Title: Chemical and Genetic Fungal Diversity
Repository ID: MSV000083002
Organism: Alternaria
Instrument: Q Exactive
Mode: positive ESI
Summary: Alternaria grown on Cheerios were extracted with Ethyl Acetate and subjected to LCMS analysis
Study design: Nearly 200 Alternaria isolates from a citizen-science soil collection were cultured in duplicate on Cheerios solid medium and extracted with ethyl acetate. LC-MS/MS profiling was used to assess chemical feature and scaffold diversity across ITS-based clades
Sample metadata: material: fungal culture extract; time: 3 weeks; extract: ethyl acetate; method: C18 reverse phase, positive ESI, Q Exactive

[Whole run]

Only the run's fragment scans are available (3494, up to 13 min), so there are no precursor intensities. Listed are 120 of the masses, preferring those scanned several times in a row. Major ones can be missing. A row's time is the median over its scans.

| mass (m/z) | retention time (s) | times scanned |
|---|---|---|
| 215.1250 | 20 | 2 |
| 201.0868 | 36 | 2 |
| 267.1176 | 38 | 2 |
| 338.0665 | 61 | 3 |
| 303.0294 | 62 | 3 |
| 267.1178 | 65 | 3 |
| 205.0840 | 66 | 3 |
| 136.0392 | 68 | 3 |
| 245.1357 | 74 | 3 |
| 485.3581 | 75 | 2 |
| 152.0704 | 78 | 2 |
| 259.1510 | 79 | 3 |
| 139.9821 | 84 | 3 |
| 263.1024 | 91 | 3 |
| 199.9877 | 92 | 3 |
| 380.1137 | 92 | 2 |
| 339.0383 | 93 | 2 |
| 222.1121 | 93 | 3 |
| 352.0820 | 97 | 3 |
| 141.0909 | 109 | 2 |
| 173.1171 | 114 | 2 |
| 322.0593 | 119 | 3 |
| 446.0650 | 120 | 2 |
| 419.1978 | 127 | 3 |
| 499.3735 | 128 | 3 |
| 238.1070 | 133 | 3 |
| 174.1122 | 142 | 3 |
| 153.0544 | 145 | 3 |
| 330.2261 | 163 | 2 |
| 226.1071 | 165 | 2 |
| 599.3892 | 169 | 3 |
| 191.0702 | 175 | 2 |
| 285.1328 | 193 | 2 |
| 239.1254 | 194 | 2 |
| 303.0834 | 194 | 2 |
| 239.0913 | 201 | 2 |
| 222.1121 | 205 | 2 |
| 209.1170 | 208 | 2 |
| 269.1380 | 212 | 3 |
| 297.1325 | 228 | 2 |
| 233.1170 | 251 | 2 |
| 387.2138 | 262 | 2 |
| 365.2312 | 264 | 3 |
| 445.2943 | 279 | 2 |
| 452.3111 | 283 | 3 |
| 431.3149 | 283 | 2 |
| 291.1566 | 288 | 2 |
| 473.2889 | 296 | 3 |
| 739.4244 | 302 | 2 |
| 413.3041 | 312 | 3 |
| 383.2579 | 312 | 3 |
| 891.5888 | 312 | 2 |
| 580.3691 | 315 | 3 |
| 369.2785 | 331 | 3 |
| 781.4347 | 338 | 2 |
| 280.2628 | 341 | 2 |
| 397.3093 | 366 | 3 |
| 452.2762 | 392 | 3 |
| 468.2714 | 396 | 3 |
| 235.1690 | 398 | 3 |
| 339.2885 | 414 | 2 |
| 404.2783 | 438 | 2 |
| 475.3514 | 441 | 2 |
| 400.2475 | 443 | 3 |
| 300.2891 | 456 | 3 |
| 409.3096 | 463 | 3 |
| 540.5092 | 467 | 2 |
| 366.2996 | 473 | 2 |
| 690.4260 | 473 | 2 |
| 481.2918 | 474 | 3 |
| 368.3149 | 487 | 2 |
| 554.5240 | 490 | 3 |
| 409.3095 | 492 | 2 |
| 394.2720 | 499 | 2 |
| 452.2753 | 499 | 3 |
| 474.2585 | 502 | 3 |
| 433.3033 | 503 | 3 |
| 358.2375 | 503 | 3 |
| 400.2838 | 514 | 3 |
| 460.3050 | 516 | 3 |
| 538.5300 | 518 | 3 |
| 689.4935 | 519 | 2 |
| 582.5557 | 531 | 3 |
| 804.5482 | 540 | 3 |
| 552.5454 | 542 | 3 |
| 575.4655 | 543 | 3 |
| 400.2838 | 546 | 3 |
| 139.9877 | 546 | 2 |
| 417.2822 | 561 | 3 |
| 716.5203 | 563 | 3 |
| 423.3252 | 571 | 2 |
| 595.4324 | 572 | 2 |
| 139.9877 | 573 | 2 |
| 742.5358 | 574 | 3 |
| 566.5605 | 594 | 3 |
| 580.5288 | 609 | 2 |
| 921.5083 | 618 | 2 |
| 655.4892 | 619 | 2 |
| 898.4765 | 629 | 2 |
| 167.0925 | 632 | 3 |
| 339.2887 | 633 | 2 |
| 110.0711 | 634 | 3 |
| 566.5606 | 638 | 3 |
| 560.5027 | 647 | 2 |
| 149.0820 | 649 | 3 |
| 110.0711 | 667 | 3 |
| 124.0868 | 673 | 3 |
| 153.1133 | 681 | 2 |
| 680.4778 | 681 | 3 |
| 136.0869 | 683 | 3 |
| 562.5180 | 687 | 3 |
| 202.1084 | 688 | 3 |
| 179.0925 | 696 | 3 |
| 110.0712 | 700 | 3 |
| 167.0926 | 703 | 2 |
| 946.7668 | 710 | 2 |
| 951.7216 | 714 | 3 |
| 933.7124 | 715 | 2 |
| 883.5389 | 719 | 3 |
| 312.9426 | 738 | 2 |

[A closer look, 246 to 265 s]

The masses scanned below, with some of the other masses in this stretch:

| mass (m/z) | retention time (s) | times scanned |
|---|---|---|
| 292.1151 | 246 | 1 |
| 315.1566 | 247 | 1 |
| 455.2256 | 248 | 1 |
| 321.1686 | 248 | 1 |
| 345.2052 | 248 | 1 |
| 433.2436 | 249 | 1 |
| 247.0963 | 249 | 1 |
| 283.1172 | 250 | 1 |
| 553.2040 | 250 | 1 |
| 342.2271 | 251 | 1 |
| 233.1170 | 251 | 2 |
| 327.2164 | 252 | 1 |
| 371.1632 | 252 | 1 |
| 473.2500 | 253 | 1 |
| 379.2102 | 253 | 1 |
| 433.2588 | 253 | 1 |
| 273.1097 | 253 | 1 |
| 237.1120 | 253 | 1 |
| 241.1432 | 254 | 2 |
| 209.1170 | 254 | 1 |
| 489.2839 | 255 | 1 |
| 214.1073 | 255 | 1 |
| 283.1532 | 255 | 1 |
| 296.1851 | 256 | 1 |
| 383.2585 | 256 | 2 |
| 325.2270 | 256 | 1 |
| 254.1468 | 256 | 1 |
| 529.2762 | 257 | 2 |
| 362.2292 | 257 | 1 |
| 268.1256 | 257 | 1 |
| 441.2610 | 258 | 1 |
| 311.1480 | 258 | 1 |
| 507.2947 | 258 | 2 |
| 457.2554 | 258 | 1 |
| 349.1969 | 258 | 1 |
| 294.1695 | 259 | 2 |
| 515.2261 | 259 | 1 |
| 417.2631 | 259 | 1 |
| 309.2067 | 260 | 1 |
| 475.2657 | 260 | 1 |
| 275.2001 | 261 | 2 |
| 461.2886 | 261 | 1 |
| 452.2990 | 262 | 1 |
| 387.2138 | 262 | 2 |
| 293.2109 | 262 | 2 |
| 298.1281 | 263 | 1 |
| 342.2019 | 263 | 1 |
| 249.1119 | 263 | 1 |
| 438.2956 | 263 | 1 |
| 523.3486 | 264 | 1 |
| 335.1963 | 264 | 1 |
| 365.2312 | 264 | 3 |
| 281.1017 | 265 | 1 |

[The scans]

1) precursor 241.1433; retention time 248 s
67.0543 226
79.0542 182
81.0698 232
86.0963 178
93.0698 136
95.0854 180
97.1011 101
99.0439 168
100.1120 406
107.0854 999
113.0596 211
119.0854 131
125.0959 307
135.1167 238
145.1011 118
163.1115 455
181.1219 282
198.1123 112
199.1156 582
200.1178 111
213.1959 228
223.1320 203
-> Neutral losses: H2O to 223.1320, C2H4O2 to 181.1219, C6H10O4 to 95.0854. By mass alone: 163.1115 C11H15O+, 135.1167 C10H15+, 125.0959 C8H13O+, 119.0854 C9H11+, 113.0596 C6H9O2+, 107.0854 C8H11+, 100.1120 C6H14N+, 99.0439 C5H7O2+, 97.1011 C7H13+, 95.0854 C7H11+, 93.0698 C7H9+, 86.0963 C5H12N+, 81.0698 C6H9+, 79.0542 C6H7+, 67.0543 C5H7+.

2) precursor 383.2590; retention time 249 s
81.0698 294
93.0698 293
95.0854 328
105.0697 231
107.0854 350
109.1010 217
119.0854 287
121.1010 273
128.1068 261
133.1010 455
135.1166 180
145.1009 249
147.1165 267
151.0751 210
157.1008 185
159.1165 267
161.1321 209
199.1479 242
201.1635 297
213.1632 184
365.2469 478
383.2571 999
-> By mass alone: 161.1321 C12H17+, 159.1165 C12H15+, 157.1008 C12H13+, 147.1165 C11H15+, 145.1009 C11H13+, 135.1166 C10H15+, 133.1010 C10H13+, 128.1068 C7H14NO+, 119.0854 C9H11+, 109.1010 C8H13+, 107.0854 C8H11+, 105.0697 C8H9+, 95.0854 C7H11+, 93.0698 C7H9+, 81.0698 C6H9+.

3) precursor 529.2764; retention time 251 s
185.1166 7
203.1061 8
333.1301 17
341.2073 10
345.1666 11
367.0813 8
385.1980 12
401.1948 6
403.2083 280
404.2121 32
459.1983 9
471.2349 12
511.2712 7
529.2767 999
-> C28H42NaO8+; most likely C28H42O8 as [M+Na]+. No structure assigned.
Annotated peaks:
m/z 529.2767 C28H42NaO8+ precursor
m/z 471.2349 C25H36NaO7+
m/z 403.2083 C21H32NaO6+
m/z 385.1980 C21H30NaO5+
m/z 345.1666 C18H26NaO5+
m/z 333.1301 C16H22NaO6+

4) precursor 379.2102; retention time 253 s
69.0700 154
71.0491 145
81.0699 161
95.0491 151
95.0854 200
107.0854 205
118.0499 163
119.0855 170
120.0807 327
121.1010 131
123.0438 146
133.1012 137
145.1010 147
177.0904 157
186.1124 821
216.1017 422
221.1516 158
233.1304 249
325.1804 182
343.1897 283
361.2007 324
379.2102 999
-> Candidate ion formulas, none certain: C16H32ClN4O4+ 0.16. Neutral losses: H2O to 361.2007, 2 H2O to 343.1897. By mass alone: 145.1010 C11H13+, 133.1012 C10H13+, 123.0438 C7H7O2+, 120.0807 C8H10N+, 119.0855 C9H11+, 118.0499 C4H8NO3+, 107.0854 C8H11+, 95.0854 C7H11+, 95.0491 C6H7O+, 81.0699 C6H9+, 71.0491 C4H7O+, 69.0700 C5H9+. Often a marker: 120.0807 (phenylalanine immonium); isomers are possible.

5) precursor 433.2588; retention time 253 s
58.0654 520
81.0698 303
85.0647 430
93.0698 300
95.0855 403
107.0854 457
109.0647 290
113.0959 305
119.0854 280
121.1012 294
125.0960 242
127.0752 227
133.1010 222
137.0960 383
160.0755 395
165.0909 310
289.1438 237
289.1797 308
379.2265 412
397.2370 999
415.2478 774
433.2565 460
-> The ion is C25H37O6+. This scan alone may not settle the call.
Annotated peaks:
m/z 433.2565 C25H37O6+ precursor
m/z 415.2478 C25H35O5+
m/z 397.2370 C25H33O4+
m/z 379.2265 C25H31O3+
m/z 289.1797 C18H25O3+
m/z 289.1438 C17H21O4+
m/z 165.0909 C10H13O2+
m/z 137.0960 C9H13O+
m/z 133.1010 C10H13+
m/z 127.0752 C7H11O2+
m/z 125.0960 C8H13O+
m/z 119.0854 C9H11+
m/z 113.0959 C7H13O+
m/z 109.0647 C7H9O+
m/z 107.0854 C8H11+
m/z 95.0855 C7H11+
m/z 93.0698 C7H9+
m/z 85.0647 C5H9O+
m/z 81.0698 C6H9+

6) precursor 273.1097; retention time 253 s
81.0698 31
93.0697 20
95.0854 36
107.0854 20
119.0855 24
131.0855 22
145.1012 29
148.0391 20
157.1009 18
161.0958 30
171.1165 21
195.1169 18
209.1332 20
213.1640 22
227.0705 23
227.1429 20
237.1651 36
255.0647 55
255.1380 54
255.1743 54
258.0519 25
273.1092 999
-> The ion is C14H18NaO4+. This ion alone may not settle the call.

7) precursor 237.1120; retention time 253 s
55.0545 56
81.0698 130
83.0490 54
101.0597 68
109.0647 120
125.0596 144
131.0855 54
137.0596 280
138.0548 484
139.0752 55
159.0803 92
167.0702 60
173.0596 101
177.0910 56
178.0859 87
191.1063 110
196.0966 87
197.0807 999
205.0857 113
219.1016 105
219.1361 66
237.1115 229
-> The ion is C13H17O4+.
Annotated peaks:
m/z 237.1115 C13H17O4+ precursor
m/z 219.1016 C13H15O3+
m/z 205.0857 C12H13O3+
m/z 197.0807 C10H13O4+
m/z 191.1063 C12H15O2+
m/z 177.0910 C11H13O2+
m/z 173.0596 C11H9O2+
m/z 167.0702 C9H11O3+
m/z 159.0803 C11H11O+
m/z 139.0752 C8H11O2+
m/z 137.0596 C8H9O2+
m/z 131.0855 C10H11+
m/z 125.0596 C7H9O2+
m/z 109.0647 C7H9O+
m/z 101.0597 C5H9O2+
m/z 83.0490 C5H7O+
m/z 81.0698 C6H9+
m/z 55.0545 C4H7+

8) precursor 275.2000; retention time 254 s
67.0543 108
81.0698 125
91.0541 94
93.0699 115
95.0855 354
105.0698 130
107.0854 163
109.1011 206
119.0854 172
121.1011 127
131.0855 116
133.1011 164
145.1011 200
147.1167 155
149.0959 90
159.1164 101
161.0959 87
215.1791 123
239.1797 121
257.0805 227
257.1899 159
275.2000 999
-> The ion is C18H27O2+.
Annotated peaks:
m/z 275.2000 C18H27O2+ precursor
m/z 257.1899 C18H25O+
m/z 239.1797 C18H23+
m/z 215.1791 C16H23+
m/z 161.0959 C11H13O+
m/z 159.1164 C12H15+
m/z 149.0959 C10H13O+
m/z 147.1167 C11H15+
m/z 145.1011 C11H13+
m/z 133.1011 C10H13+
m/z 131.0855 C10H11+
m/z 119.0854 C9H11+
m/z 109.1011 C8H13+
m/z 107.0854 C8H11+
m/z 105.0698 C8H9+
m/z 95.0855 C7H11+
m/z 93.0699 C7H9+
m/z 91.0541 C7H7+
m/z 81.0698 C6H9+
m/z 67.0543 C5H7+

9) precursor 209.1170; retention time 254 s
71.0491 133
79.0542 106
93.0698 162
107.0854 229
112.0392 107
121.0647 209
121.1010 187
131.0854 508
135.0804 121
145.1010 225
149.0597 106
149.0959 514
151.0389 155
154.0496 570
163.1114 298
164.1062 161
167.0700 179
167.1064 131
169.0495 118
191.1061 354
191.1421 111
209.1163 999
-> Neutral losses: H2O to 191.1061, CH2O2 to 163.1114, C2H4O2 to 149.0959, CH2O2 + H2O to 145.1010. By mass alone: 163.1114 C11H15O+, 149.0959 C10H13O+, 145.1010 C11H13+, 135.0804 C9H11O+, 131.0854 C10H11+, 121.0647 C8H9O+, 107.0854 C8H11+, 93.0698 C7H9+, 79.0542 C6H7+, 71.0491 C4H7O+.

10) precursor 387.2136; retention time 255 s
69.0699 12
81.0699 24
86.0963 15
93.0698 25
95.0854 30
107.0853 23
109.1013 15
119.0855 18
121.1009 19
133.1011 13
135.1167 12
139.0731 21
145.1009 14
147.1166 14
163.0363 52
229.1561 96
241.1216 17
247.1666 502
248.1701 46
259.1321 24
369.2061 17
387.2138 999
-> C21H32NaO5+; most likely C21H32O5 as [M+Na]+. No structure assigned. This scan alone may not settle the call.
Annotated peaks:
m/z 387.2138 C21H32NaO5+ precursor
m/z 259.1321 C16H19O3+
m/z 247.1666 C14H24NaO2+
m/z 229.1561 C14H22NaO+
m/z 163.0363 C7H8NaO3+
m/z 139.0731 C6H12NaO2+
m/z 107.0853 C8H11+
m/z 95.0854 C7H11+
m/z 93.0698 C7H9+
m/z 81.0699 C6H9+

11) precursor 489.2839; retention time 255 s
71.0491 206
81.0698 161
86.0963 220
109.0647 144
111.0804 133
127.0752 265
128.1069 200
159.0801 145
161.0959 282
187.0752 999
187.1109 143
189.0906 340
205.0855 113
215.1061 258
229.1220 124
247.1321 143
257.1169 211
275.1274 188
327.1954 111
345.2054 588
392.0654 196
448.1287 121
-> By mass alone: 128.1069 C7H14NO+, 127.0752 C7H11O2+, 111.0804 C7H11O+, 109.0647 C7H9O+, 86.0963 C5H12N+, 81.0698 C6H9+, 71.0491 C4H7O+. Often a marker: 86.0963 (leucine or isoleucine immonium); isomers are possible.

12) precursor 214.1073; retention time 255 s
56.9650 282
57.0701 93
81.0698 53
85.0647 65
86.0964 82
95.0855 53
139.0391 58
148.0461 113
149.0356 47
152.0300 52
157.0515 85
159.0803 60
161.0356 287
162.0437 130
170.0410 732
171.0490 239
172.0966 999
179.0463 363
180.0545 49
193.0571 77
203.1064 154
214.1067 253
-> C10H16NO4+; most likely C10H15NO4 as [M+H]+. No structure assigned. Much of the strong signal is not assigned to this ion.

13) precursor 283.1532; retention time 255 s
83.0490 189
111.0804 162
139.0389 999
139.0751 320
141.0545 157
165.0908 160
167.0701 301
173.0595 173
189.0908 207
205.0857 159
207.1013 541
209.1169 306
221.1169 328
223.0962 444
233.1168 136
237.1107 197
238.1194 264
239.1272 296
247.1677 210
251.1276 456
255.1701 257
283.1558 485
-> Tentative composition C15H23O5+.
Annotated peaks:
m/z 283.1558 C15H23O5+ precursor
m/z 251.1276 C14H19O4+
m/z 239.1272 C13H19O4+
m/z 238.1194 C13H18O4+•
m/z 233.1168 C14H17O3+
m/z 223.0962 C12H15O4+
m/z 221.1169 C13H17O3+
m/z 209.1169 C12H17O3+
m/z 207.1013 C12H15O3+
m/z 205.0857 C12H13O3+
m/z 189.0908 C12H13O2+
m/z 167.0701 C9H11O3+
m/z 165.0908 C10H13O2+
m/z 141.0545 C7H9O3+
m/z 139.0751 C8H11O2+
m/z 139.0389 C7H7O3+
m/z 111.0804 C7H11O+
m/z 83.0490 C5H7O+

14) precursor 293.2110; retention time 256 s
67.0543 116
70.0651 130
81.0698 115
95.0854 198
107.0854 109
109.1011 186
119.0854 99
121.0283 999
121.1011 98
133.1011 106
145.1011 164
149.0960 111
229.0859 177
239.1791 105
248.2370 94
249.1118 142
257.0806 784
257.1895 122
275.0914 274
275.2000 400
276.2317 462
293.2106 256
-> Neutral losses: H2O to 275.2000, 2 H2O to 257.1895, 3 H2O to 239.1791. By mass alone: 149.0960 C10H13O+, 145.1011 C11H13+, 133.1011 C10H13+, 119.0854 C9H11+, 109.1011 C8H13+, 107.0854 C8H11+, 95.0854 C7H11+, 81.0698 C6H9+, 70.0651 C4H8N+, 67.0543 C5H7+.

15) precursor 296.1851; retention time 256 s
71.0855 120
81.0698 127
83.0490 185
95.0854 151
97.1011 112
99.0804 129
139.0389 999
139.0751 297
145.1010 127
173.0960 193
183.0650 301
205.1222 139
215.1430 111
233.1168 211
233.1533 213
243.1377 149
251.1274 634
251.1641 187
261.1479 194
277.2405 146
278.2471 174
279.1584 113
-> C16H26NO4+; most likely C16H22O4 as [M+NH4]+. No structure assigned.
Annotated peaks:
m/z 279.1584 C16H23O4+
m/z 261.1479 C16H21O3+
m/z 251.1641 C15H23O3+
m/z 251.1274 C14H19O4+
m/z 243.1377 C16H19O2+
m/z 233.1533 C15H21O2+
m/z 233.1168 C14H17O3+
m/z 215.1430 C15H19O+
m/z 205.1222 C13H17O2+
m/z 183.0650 C9H11O4+
m/z 145.1010 C11H13+
m/z 139.0751 C8H11O2+
m/z 139.0389 C7H7O3+
m/z 99.0804 C6H11O+
m/z 97.1011 C7H13+
m/z 95.0854 C7H11+
m/z 83.0490 C5H7O+
m/z 81.0698 C6H9+
m/z 71.0855 C5H11+

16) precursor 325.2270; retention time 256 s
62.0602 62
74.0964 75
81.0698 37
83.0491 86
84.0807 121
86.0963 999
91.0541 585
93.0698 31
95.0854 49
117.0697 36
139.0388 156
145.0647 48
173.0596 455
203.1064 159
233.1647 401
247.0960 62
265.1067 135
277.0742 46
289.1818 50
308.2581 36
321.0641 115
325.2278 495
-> Likely Denatonium, CC[N+](CC)(CC(=O)Nc1c(C)cccc1C)Cc1ccccc1 (C21H29N2O, [M]+). Class: Carboxylic acids and derivatives.
Structure candidates for C21H29N2O [M]+, most likely first:
Denatonium, CC[N+](CC)(CC(=O)Nc1c(C)cccc1C)Cc1ccccc1: 0.84
other: 0.16
Annotated peaks:
m/z 325.2278 C21H29N2O+ precursor
m/z 233.1647 C14H21N2O+
m/z 145.0647 C10H9O+
m/z 95.0854 C7H11+
m/z 91.0541 C7H7+ benzyl/tropylium
m/z 86.0963 C5H12N+
m/z 84.0807 C5H10N+
m/z 83.0491 C5H7O+
m/z 74.0964 C4H12N+
m/z 62.0602 C2H8NO+

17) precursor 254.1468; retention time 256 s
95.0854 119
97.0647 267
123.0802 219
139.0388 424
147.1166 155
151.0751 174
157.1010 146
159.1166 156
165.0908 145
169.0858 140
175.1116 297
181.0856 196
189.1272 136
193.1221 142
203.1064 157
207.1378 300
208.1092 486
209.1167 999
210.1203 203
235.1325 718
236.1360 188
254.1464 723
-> By mass alone: 97.0647 C6H9O+, 95.0854 C7H11+.

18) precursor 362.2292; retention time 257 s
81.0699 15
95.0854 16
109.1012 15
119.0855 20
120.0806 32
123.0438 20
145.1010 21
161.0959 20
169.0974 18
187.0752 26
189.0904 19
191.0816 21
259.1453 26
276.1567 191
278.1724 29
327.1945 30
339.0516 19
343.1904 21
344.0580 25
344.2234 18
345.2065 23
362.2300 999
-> C19H33NNaO4+; most likely C19H33NO4 as [M+Na]+. No structure assigned. This scan alone may not settle the call.
Annotated peaks:
m/z 362.2300 C19H33NNaO4+ precursor
m/z 278.1724 C14H25NNaO3+
m/z 276.1567 C14H23NNaO3+
m/z 189.0904 C12H13O2+
m/z 187.0752 C12H11O2+
m/z 161.0959 C11H13O+
m/z 145.1010 C11H13+
m/z 123.0438 C7H7O2+
m/z 120.0806 C8H10N+
m/z 119.0855 C9H11+
m/z 109.1012 C8H13+
m/z 95.0854 C7H11+
m/z 81.0699 C6H9+

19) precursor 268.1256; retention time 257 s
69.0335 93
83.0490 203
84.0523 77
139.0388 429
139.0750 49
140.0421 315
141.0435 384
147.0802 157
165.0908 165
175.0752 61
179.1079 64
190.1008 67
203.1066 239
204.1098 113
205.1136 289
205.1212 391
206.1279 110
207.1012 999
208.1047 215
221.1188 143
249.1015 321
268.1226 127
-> By mass alone: 83.0490 C5H7O+, 69.0335 C4H5O+.

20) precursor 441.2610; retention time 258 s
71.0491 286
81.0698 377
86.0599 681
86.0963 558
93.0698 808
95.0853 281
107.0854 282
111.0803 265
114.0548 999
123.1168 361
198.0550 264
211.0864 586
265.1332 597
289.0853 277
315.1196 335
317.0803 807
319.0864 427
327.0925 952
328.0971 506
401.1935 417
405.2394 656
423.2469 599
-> Neutral losses: 2 H2O to 405.2394. By mass alone: 123.1168 C9H15+, 114.0548 C5H8NO2+, 111.0803 C7H11O+, 107.0854 C8H11+, 95.0853 C7H11+, 93.0698 C7H9+, 86.0963 C5H12N+, 86.0599 C4H8NO+, 81.0698 C6H9+, 71.0491 C4H7O+. Often a marker: 86.0963 (leucine or isoleucine immonium); isomers are possible.

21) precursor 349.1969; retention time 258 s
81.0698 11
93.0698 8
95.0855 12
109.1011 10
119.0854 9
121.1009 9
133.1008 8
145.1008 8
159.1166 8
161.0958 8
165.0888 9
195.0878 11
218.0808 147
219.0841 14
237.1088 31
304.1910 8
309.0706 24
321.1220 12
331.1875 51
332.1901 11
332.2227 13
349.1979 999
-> Tentative composition C18H30NaO5+. This scan alone may not settle the call.

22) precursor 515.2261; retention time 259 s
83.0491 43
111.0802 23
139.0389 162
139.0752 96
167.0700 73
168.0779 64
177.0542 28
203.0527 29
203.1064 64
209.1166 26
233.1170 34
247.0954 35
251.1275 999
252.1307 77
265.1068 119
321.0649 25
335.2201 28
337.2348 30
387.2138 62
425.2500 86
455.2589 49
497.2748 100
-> Tentative composition C28H35O9+.
Annotated peaks:
m/z 265.1068 C14H17O5+
m/z 251.1275 C14H19O4+
m/z 203.1064 C13H15O2+
m/z 167.0700 C9H11O3+
m/z 139.0752 C8H11O2+
m/z 139.0389 C7H7O3+
m/z 83.0491 C5H7O+

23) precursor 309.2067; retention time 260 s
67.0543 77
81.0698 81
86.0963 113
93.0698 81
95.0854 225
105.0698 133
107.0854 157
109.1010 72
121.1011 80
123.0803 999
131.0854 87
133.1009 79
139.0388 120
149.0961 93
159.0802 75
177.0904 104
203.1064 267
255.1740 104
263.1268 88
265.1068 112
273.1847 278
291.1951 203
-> Neutral losses: 2 H2O to 273.1847. By mass alone: 149.0961 C10H13O+, 139.0388 C7H7O3+, 133.1009 C10H13+, 131.0854 C10H11+, 123.0803 C8H11O+, 109.1010 C8H13+, 107.0854 C8H11+, 105.0698 C8H9+, 95.0854 C7H11+, 93.0698 C7H9+, 86.0963 C5H12N+, 81.0698 C6H9+, 67.0543 C5H7+.

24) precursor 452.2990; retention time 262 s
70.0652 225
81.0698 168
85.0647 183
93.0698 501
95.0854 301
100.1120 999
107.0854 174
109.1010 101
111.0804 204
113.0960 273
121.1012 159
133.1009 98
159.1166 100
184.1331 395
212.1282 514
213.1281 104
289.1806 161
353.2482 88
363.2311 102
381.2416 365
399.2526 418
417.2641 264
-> The ion is C25H42NO6+. This scan alone may not settle the call.
Annotated peaks:
m/z 417.2641 C25H37O5+
m/z 399.2526 C25H35O4+
m/z 381.2416 C25H33O3+
m/z 363.2311 C25H31O2+
m/z 353.2482 C24H33O2+
m/z 213.1281 C15H17O+
m/z 212.1282 C11H18NO3+
m/z 184.1331 C10H18NO2+
m/z 159.1166 C12H15+
m/z 133.1009 C10H13+
m/z 113.0960 C7H13O+
m/z 111.0804 C7H11O+
m/z 109.1010 C8H13+
m/z 107.0854 C8H11+
m/z 95.0854 C7H11+
m/z 93.0698 C7H9+
m/z 85.0647 C5H9O+
m/z 81.0698 C6H9+

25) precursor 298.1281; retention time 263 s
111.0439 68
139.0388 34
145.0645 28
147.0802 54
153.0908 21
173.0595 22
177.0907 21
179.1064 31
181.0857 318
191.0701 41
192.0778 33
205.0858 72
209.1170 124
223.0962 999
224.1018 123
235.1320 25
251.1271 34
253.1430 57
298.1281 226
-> Tentative composition C14H20NO6+.
Annotated peaks:
m/z 298.1281 C14H20NO6+ precursor
m/z 223.0962 C12H15O4+
m/z 209.1170 C12H17O3+
m/z 205.0858 C12H13O3+
m/z 191.0701 C11H11O3+
m/z 181.0857 C10H13O3+
m/z 147.0802 C10H11O+
m/z 111.0439 C6H7O2+

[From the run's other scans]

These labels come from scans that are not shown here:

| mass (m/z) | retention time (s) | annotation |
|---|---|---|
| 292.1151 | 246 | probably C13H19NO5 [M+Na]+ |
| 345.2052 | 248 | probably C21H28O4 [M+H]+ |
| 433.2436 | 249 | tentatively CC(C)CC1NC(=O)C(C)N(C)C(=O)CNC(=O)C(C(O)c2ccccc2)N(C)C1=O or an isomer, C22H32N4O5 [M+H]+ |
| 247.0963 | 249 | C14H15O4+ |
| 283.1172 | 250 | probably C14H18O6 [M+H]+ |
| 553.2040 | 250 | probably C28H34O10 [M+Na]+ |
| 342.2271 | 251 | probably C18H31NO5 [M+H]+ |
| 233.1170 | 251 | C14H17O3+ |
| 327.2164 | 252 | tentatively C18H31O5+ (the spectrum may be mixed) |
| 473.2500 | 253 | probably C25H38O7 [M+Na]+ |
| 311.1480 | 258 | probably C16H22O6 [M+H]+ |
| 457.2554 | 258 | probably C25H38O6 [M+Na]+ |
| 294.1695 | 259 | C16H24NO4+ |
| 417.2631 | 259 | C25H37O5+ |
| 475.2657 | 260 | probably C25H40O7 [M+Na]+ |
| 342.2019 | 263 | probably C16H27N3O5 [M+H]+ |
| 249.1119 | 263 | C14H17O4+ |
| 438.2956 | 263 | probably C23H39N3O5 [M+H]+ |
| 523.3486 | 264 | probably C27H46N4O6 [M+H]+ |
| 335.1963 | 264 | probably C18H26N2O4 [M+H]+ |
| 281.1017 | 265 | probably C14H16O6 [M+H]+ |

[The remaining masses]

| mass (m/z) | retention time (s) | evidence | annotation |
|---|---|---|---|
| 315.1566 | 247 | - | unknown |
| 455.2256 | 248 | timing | probably [M+Na]+ of the molecule that gives 433.2436 (C22H32N4O5) |
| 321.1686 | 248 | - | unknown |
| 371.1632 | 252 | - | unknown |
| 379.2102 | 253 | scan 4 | unknown |
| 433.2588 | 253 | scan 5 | probably C25H37O6+ |
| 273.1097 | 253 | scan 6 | probably C14H18NaO4+ |
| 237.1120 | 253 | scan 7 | C13H17O4+ |
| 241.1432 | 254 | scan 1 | unknown |
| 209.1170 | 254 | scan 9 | unknown |
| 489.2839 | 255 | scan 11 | unknown |
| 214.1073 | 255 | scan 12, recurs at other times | probably C10H15NO4 [M+H]+ (the spectrum may be mixed) (perhaps background, or a peak's tail) |
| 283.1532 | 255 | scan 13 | tentatively C15H23O5+ |
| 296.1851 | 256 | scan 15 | probably C16H22O4 [M+NH4]+ |
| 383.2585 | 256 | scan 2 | unknown |
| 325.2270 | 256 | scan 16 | likely Denatonium, C21H29N2O [M]+, usually a lab contaminant |
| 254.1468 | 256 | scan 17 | unknown |
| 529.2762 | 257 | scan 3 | probably C28H42O8 [M+Na]+ |
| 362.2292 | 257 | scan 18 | probably C19H33NO4 [M+Na]+ |
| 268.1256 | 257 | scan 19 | unknown |
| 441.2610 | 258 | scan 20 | unknown |
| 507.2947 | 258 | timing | probably [M+H]+ of the molecule that gives 529.2762 (C28H42O8) |
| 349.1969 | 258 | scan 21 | tentatively C18H30NaO5+ |
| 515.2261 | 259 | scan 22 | tentatively C28H35O9+ |
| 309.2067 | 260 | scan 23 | unknown |
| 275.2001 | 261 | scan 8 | C18H27O2+ |
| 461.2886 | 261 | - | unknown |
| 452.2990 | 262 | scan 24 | probably C25H42NO6+ |
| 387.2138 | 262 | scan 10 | probably C21H32O5 [M+Na]+ |
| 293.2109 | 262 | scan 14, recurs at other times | unknown (perhaps background, or a peak's tail) |
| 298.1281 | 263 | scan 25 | tentatively C14H20NO6+ |
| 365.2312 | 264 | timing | probably [M+H]+ of the molecule that gives 387.2138 (C21H32O5) |

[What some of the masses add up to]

- At 249 s, 2 masses probably come from one molecule, tentatively CC(C)CC1NC(=O)C(C)N(C)C(=O)CNC(=O)C(C(O)c2ccccc2)N(C)C1=O or an isomer (C22H32N4O5): 433.2436 [M+H]+ and 455.2256 [M+Na]+.
- At 257 s, 2 masses probably come from one molecule, C28H42O8: 529.2762 [M+Na]+ and 507.2947 [M+H]+.
- At 262 s, 2 masses probably come from one molecule, C21H32O5: 387.2138 [M+Na]+ and 365.2312 [M+H]+.